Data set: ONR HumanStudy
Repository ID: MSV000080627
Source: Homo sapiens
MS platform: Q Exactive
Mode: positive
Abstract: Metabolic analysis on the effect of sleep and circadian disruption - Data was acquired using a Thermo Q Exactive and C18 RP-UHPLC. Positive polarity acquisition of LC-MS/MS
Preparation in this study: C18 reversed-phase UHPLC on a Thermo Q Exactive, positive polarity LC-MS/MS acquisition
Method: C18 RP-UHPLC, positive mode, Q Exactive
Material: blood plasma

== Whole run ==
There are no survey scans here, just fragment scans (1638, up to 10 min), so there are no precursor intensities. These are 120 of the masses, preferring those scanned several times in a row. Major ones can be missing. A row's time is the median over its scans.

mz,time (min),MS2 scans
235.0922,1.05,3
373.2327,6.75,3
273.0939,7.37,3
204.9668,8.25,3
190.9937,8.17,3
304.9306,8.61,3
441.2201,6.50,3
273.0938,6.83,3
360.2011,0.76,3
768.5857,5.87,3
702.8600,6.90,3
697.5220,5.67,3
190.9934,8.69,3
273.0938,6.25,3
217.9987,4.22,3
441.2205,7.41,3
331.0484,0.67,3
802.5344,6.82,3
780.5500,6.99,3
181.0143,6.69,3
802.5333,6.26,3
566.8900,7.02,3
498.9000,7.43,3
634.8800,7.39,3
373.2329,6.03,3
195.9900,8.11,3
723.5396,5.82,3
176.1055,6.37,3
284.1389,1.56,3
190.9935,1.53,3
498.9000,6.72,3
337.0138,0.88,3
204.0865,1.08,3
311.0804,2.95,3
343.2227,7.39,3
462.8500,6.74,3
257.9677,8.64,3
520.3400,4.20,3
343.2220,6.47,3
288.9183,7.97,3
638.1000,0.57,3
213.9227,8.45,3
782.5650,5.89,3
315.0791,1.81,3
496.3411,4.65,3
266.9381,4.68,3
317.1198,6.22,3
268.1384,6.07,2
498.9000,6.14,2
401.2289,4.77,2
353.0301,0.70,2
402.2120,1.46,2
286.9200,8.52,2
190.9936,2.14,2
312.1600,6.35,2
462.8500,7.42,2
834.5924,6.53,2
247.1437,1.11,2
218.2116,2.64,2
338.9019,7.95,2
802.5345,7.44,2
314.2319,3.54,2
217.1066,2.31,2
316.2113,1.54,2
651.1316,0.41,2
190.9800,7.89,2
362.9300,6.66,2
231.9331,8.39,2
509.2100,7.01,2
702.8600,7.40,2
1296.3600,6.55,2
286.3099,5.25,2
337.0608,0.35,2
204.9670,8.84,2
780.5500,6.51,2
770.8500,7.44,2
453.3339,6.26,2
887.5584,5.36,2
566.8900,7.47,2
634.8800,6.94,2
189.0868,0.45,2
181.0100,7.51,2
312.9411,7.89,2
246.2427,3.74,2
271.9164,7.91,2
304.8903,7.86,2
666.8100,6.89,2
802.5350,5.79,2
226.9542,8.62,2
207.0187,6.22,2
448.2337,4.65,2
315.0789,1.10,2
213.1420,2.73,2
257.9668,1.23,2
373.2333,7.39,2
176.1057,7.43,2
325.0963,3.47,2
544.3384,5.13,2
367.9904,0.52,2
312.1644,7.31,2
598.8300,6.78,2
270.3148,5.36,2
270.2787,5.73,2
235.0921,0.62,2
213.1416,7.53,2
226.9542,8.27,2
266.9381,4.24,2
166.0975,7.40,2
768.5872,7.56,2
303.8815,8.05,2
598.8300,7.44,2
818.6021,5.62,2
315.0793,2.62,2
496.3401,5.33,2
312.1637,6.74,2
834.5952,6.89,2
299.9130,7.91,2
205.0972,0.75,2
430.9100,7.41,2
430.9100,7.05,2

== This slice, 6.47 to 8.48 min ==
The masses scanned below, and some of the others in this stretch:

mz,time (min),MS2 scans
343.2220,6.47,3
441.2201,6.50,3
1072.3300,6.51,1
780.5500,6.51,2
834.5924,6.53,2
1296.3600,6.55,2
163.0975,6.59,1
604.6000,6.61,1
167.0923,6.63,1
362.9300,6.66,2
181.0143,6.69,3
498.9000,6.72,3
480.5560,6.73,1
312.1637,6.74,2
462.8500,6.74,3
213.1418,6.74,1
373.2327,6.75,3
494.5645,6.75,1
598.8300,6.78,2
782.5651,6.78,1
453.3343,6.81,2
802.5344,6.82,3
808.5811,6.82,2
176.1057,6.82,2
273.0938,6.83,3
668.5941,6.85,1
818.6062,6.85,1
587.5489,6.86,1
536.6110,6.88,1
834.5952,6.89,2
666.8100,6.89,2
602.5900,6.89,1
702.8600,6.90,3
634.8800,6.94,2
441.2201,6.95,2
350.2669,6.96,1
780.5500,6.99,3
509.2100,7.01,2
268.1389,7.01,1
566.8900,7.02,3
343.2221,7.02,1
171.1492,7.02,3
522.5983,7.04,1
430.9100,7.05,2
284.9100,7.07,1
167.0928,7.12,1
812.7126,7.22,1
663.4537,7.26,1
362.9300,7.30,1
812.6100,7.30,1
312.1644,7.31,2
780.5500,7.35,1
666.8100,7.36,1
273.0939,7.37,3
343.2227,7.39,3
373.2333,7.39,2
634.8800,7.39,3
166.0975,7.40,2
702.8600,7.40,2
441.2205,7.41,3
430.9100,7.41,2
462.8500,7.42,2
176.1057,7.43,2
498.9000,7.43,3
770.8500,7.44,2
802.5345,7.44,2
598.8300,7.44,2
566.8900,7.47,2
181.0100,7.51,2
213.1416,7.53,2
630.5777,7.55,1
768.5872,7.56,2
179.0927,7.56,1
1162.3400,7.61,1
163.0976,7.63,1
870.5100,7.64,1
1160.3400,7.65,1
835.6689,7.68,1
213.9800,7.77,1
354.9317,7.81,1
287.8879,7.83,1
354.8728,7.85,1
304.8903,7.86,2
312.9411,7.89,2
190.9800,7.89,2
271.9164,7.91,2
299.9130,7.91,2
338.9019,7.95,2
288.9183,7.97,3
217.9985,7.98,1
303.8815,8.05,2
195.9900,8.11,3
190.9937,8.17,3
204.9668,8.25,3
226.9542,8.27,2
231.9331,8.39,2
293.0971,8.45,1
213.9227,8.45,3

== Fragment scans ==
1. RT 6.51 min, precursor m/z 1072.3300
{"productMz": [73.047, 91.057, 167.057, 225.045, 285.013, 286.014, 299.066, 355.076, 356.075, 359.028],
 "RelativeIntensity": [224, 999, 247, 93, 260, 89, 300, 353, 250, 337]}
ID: Likely siloxane background ion. Estimated probability 0.95.

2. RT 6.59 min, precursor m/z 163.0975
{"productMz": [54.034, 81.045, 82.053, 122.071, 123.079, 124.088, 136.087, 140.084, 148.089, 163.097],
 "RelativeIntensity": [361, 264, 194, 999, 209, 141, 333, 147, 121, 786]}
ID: The ion is C8H11N4+. Estimated probability 1.00.
Annotated peaks: m/z 54.034 C3H4N+; m/z 81.045 C4H5N2+; m/z 122.071 C6H8N3+; m/z 136.087 C7H10N3+; m/z 163.097 C8H11N4+ precursor

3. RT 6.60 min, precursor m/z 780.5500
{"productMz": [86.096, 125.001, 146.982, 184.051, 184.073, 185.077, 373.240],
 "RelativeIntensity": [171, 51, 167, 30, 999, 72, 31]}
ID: Likely formula C44H78NO8P ([M+H]+, ion C44H79NO8P+). Estimated probability 0.97.
Annotated peaks: m/z 86.096 C5H12N+; m/z 184.073 C5H15NO4P+

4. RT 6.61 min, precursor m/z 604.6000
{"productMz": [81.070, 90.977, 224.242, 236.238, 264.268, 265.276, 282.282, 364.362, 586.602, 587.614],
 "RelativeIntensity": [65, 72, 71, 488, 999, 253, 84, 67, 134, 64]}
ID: Level 3: Cer 40:1;O2 | C40H79NO3 | [M+H-H2O]+.
Annotated peaks: m/z 81.070 C6H9+; m/z 236.238 C16H30N+; m/z 264.268 C18H34N+

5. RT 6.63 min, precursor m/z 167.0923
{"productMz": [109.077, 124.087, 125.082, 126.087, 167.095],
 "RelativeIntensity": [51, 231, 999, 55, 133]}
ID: Likely formula C7H10N4O ([M+H]+, ion C7H11N4O+). Estimated probability 0.94.
Possible structures for C7H10N4O [M+H]+ (probability): 6% CC(=O)Nc1nc(C)nc(C)n1 (in silico); 5% CC(=O)Nc1nnc(C)c(C)n1 (in silico); 4% N-[6-(methylamino)pyrimidin-4-yl]acetamide, CNc1cc(NC(C)=O)ncn1; 85% other
Annotated peaks: m/z 109.077 C6H9N2+; m/z 124.087 C6H10N3+; m/z 125.082 C5H9N4+

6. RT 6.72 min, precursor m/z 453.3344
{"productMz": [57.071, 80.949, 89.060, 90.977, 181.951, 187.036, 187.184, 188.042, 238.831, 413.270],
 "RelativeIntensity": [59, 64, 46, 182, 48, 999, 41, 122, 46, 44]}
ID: Tentative composition C30H45O3+. This scan alone may not settle the call. Much of the strong signal is not assigned to this ion.

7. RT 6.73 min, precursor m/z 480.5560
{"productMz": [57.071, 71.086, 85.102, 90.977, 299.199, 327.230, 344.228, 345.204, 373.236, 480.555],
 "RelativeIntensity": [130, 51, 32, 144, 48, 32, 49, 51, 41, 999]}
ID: By mass alone: 85.102 C6H13+, 71.086 C5H11+, 57.071 C4H9+. Formula: undetermined. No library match.

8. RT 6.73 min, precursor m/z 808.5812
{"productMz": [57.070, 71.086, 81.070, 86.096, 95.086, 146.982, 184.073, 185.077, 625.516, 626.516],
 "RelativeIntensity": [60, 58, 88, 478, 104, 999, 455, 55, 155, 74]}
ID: Likely formula C44H84NO8P ([M+Na]+, ion C44H84NNaO8P+). Estimated probability 0.73. Class: Glycerophospholipids.
Annotated peaks: m/z 57.070 C4H9+; m/z 71.086 C5H11+; m/z 81.070 C6H9+; m/z 86.096 C5H12N+; m/z 95.086 C7H11+; m/z 146.982 C2H5NaO4P+

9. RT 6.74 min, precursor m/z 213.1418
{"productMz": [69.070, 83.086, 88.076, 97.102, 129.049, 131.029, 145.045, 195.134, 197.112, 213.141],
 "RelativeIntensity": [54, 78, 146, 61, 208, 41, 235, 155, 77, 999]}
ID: By mass alone: 97.102 C7H13+, 83.086 C6H11+, 69.070 C5H9+. Formula: undetermined. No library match.

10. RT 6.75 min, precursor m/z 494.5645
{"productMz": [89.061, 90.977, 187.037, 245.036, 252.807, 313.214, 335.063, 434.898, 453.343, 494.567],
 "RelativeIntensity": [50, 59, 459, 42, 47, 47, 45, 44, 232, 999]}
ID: Tentative composition C34H72N+.

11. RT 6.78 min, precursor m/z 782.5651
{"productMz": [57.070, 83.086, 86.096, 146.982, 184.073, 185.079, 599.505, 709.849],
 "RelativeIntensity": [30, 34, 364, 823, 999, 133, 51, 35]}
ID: The ion is C42H82NNaO8P+. Estimated probability 0.95.
Annotated peaks: m/z 86.096 C5H12N+; m/z 146.982 C2H5NaO4P+

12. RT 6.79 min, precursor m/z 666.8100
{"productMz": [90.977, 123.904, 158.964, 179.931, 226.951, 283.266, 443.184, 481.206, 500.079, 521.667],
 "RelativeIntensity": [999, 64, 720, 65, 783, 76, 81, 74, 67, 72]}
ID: Likely inorganic or metal-containing ion. Estimated probability 0.80.

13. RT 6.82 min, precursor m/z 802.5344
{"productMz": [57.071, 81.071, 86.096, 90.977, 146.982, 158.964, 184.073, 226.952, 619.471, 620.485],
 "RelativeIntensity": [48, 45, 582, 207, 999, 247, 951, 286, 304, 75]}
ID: The ion is C44H78NNaO8P+. Estimated probability 0.97. Class: Glycerophospholipids.
Annotated peaks: m/z 57.071 C4H9+; m/z 81.071 C6H9+; m/z 86.096 C5H12N+; m/z 146.982 C2H5NaO4P+

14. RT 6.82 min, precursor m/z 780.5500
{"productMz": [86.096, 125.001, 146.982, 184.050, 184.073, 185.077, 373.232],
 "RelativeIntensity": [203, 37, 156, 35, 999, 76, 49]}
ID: Likely formula C44H78NO8P ([M+H]+, ion C44H79NO8P+). Estimated probability 0.96.
Annotated peaks: m/z 86.096 C5H12N+; m/z 184.073 C5H15NO4P+; m/z 373.232 C16H38O7P+

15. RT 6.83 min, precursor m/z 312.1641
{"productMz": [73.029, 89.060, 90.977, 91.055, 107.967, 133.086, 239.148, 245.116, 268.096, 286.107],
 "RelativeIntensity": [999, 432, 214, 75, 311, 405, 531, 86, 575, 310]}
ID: Tentative composition C12H26NO8+. This scan alone may not settle the call. Estimated probability 0.76.
Possible structures for C12H22O8 [M+NH4]+ (probability): 13% O=COCCOCCOCCOCCOCCOC=O (in silico); 87% other
Annotated peaks: m/z 73.029 C3H5O2+; m/z 89.060 C4H9O2+; m/z 91.055 C7H7+; m/z 133.086 C6H13O3+; m/z 239.148 C10H23O6+

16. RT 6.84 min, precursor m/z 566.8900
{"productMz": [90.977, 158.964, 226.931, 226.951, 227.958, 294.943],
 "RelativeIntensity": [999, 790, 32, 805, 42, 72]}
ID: Likely salt cluster ion. Estimated probability 0.80.

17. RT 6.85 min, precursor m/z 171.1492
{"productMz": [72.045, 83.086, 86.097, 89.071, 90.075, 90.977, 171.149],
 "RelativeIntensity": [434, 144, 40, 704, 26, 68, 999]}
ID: Likely formula C9H18N2O ([M+H]+, ion C9H19N2O+). Estimated probability 0.89.
Possible structures for C9H18N2O [M+H]+ (probability): 27% 3-Cyclohexyl-1,1-dimethylurea, CN(C)C(=O)NC1CCCCC1; 73% other
Annotated peaks: m/z 72.045 C3H6NO+; m/z 83.086 C6H11+; m/z 86.097 C5H12N+; m/z 89.071 C3H9N2O+; m/z 171.149 C9H19N2O+ precursor

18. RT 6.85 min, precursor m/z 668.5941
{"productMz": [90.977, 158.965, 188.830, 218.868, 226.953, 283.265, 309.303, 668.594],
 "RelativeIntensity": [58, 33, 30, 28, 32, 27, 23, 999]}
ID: The ion is C42H79NNaO3+. This ion alone may not settle the call.

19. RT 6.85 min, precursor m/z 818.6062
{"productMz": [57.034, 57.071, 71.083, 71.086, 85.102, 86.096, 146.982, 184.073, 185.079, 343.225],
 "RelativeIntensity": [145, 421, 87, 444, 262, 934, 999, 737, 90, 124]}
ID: The ion is C48H85NO7P+. This scan alone may not settle the call. Estimated probability 0.95.
Annotated peaks: m/z 57.034 C3H5O+; m/z 57.071 C4H9+; m/z 71.086 C5H11+; m/z 85.102 C6H13+; m/z 86.096 C5H12N+; m/z 184.073 C5H15NO4P+

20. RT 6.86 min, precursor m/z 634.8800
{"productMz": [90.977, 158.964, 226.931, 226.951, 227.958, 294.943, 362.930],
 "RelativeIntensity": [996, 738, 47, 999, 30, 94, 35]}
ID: Likely salt cluster ion. Estimated probability 0.80.

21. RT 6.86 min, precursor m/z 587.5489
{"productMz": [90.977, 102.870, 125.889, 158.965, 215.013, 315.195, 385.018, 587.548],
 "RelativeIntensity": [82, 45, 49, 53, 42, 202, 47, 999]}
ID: Likely inorganic or metal-containing ion. Estimated probability 0.80.

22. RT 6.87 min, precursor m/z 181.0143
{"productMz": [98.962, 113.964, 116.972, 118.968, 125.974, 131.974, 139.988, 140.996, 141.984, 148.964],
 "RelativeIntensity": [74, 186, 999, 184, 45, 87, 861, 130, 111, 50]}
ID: Likely inorganic or metal-containing ion. Estimated probability 0.80.

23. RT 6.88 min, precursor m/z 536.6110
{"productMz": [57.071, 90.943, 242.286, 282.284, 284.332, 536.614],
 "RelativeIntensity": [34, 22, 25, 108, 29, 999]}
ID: Tentative composition C37H78N+.

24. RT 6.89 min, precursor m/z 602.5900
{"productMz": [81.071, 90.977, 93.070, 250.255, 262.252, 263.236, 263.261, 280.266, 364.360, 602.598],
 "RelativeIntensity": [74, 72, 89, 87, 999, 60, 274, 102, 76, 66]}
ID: Tentatively the lipid Cer 40:2;O2 (C40H77NO3, [M+H-H2O]+). Estimated probability 0.61.
Annotated peaks: m/z 81.071 C6H9+; m/z 93.070 C7H9+; m/z 262.252 C18H32N+; m/z 263.236 C18H31O+; m/z 364.360 C24H46NO+

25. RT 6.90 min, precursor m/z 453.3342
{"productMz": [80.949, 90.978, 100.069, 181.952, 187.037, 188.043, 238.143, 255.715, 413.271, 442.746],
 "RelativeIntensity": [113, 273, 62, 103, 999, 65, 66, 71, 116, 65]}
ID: The ion is C28H46NaO3+. This ion alone may not settle the call. Estimated probability 0.93.
Annotated peaks: m/z 187.037 C9H8NaO3+

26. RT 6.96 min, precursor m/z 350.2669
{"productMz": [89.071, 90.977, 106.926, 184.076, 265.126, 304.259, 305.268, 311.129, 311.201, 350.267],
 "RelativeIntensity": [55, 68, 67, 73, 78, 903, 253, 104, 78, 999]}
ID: The ion is C19H37NNaO3+. This ion alone may not settle the call. Estimated probability 0.93.
Annotated peaks: m/z 304.259 C18H35NNaO+; m/z 350.267 C19H37NNaO3+ precursor

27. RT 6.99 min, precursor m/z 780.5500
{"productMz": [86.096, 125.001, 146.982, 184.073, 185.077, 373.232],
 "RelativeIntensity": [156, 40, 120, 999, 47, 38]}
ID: Likely formula C44H78NO8P ([M+H]+, ion C44H79NO8P+). Estimated probability 0.98.
Annotated peaks: m/z 86.096 C5H12N+; m/z 184.073 C5H15NO4P+

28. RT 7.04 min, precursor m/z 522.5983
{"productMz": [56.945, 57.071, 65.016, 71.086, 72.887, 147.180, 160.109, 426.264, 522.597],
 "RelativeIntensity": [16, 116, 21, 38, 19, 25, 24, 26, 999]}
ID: The ion is C36H76N+. Estimated probability 0.97.
Annotated peaks: m/z 57.071 C4H9+; m/z 71.086 C5H11+; m/z 522.597 C36H76N+ precursor

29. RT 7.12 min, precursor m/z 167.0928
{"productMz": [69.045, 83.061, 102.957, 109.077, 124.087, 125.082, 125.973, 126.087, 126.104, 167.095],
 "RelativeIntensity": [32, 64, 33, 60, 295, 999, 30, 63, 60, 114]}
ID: Likely formula C7H10N4O ([M+H]+, ion C7H11N4O+). Estimated probability 0.93.
Possible structures for C7H10N4O [M+H]+ (probability): 6% CC(=O)Nc1nc(C)nc(C)n1 (in silico); 5% CC(=O)Nc1nnc(C)c(C)n1 (in silico); 4% N-[6-(methylamino)pyrimidin-4-yl]acetamide, CNc1cc(NC(C)=O)ncn1; 85% other
Annotated peaks: m/z 83.061 C4H7N2+; m/z 109.077 C6H9N2+; m/z 124.087 C6H10N3+; m/z 125.082 C5H9N4+

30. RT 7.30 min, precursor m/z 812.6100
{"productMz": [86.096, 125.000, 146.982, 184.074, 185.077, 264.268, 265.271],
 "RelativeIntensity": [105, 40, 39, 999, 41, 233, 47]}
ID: Lipid PC 38:3 (C46H86NO8P, [M+H]+); chains and positions are not fixed. Estimated probability 0.95.
Annotated peaks: m/z 86.096 C5H12N+; m/z 184.074 C5H15NO4P+; m/z 264.268 C18H34N+

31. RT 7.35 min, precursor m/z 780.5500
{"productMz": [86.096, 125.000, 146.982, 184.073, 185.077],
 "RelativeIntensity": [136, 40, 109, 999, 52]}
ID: Likely formula C44H78NO8P ([M+H]+, ion C44H79NO8P+). Estimated probability 0.98.
Annotated peaks: m/z 86.096 C5H12N+; m/z 184.073 C5H15NO4P+

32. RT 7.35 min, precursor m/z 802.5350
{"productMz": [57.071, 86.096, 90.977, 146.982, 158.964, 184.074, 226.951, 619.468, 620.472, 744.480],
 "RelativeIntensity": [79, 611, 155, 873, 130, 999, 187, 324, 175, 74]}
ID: The ion is C44H78NNaO8P+. Estimated probability 0.97.
Annotated peaks: m/z 57.071 C4H9+; m/z 86.096 C5H12N+; m/z 146.982 C2H5NaO4P+

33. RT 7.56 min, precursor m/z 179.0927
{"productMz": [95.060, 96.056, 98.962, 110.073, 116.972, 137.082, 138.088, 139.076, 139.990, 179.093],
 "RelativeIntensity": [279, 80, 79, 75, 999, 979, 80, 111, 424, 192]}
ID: Tentative composition C8H11N4O+. This spectrum alone may not be enough to confirm it.

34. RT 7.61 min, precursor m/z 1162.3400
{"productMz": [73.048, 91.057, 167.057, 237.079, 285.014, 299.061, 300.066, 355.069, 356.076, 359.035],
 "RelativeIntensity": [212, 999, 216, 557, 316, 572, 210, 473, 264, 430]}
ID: Likely siloxane background ion. Estimated probability 0.95.

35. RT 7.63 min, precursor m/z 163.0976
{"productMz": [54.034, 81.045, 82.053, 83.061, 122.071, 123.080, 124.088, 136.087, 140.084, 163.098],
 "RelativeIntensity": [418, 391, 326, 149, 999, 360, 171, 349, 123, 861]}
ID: The ion is C8H11N4+. Estimated probability 1.00.
Annotated peaks: m/z 54.034 C3H4N+; m/z 81.045 C4H5N2+; m/z 83.061 C4H7N2+; m/z 122.071 C6H8N3+; m/z 136.087 C7H10N3+; m/z 163.098 C8H11N4+ precursor

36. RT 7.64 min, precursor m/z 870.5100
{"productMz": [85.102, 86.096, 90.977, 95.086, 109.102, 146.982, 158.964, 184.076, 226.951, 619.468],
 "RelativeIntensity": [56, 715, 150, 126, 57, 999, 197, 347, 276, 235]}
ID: By mass alone: 109.102 C8H13+, 95.086 C7H11+, 86.096 C5H12N+, 85.102 C6H13+. Formula: undetermined. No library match.

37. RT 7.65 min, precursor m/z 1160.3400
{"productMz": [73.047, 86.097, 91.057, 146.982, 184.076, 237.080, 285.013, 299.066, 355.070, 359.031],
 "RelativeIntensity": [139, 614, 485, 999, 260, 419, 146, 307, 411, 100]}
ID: Likely siloxane background ion. This scan alone may not settle the call. Estimated probability 0.92.

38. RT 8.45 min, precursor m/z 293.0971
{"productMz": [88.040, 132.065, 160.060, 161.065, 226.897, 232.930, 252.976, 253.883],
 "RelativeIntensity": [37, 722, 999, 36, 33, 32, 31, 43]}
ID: EDTA, C10H16N2O8, [M+H]+, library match (level 2). SMILES O=C(O)CN(CCN(CC(=O)O)CC(=O)O)CC(=O)O Stereochemistry is not determined.
Annotated peaks: m/z 88.040 C3H6NO2+; m/z 132.065 C5H10NO3+; m/z 160.060 C6H10NO4+ (piece *CCN(CC(=O)O)CC(=O)O)

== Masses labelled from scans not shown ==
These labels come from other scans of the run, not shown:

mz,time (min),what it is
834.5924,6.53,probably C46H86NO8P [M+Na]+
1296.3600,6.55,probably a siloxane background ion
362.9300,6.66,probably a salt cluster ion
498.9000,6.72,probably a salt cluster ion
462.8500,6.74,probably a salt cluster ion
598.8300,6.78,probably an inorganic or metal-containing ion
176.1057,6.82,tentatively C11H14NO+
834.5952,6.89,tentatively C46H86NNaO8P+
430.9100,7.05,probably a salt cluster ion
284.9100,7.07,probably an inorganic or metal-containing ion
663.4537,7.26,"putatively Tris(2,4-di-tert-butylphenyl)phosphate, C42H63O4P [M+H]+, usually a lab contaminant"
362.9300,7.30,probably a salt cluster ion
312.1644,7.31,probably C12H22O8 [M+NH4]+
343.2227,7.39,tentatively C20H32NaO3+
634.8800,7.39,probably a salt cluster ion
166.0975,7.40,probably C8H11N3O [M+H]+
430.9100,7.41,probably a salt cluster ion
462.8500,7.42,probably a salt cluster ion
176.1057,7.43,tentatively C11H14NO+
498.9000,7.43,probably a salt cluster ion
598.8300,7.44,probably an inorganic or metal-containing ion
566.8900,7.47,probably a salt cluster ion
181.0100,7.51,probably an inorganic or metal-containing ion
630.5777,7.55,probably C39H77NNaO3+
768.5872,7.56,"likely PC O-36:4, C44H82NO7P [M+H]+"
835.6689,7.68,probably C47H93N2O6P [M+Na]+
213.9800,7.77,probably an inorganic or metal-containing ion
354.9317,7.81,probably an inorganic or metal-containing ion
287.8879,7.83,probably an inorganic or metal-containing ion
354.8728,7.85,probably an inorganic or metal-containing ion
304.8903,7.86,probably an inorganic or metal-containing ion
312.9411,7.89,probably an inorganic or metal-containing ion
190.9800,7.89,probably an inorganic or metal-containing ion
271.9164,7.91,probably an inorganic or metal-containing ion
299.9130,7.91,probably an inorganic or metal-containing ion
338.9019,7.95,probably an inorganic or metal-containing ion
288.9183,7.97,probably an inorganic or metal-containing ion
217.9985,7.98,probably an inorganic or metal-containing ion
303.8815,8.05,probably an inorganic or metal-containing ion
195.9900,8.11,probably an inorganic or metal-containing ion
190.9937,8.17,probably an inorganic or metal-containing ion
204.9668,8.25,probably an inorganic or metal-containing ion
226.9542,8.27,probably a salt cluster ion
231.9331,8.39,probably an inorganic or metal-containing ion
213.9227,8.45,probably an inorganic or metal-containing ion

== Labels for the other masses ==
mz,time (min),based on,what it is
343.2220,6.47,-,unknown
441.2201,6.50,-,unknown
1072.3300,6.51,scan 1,probably a siloxane background ion
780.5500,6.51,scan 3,probably C44H78NO8P [M+H]+
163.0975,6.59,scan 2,C8H11N4+
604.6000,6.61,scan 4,"Cer 40:1;O2, C40H79NO3 [M+H-H2O]+"
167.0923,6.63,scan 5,probably C7H10N4O [M+H]+
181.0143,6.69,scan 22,probably an inorganic or metal-containing ion
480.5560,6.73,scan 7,unknown
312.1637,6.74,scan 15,tentatively C12H26NO8+
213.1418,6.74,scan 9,unknown
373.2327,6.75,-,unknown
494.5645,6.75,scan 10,tentatively C34H72N+
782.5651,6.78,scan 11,C42H82NNaO8P+
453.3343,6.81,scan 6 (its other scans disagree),tentatively C30H45O3+ (the spectrum may be mixed)
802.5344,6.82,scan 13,C44H78NNaO8P+
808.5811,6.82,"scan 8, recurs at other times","probably C44H84NO8P [M+Na]+ (perhaps background, or a peak's tail)"
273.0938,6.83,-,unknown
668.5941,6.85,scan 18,probably C42H79NNaO3+
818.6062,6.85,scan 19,probably C48H85NO7P+
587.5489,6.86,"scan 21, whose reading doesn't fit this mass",unknown
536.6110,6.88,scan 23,tentatively C37H78N+
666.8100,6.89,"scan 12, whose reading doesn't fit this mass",unknown
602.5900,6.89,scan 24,"tentatively Cer 40:2;O2, C40H77NO3 [M+H-H2O]+"
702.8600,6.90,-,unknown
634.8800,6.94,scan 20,probably a salt cluster ion
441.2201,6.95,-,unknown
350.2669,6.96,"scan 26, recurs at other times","probably C19H37NNaO3+ (perhaps background, or a peak's tail)"
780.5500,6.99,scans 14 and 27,probably C44H78NO8P [M+H]+
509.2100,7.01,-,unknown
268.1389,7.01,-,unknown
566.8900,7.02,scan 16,probably a salt cluster ion
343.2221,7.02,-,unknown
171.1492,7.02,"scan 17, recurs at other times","probably C9H18N2O [M+H]+ (perhaps background, or a peak's tail)"
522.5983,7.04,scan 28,C36H76N+
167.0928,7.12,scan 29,probably C7H10N4O [M+H]+
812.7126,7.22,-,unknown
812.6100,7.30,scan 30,"PC 38:3, C46H86NO8P [M+H]+"
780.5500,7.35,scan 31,probably C44H78NO8P [M+H]+
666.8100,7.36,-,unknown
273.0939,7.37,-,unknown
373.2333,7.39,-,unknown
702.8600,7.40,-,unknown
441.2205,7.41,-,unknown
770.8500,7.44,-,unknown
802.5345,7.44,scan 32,C44H78NNaO8P+
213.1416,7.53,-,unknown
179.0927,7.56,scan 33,tentatively C8H11N4O+
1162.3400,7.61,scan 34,probably a siloxane background ion
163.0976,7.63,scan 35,C8H11N4+
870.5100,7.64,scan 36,unknown
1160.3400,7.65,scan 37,probably a siloxane background ion
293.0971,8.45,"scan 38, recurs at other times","putatively EDTA, C10H16N2O8 [M+H]+, usually a lab contaminant (perhaps background, or a peak's tail)"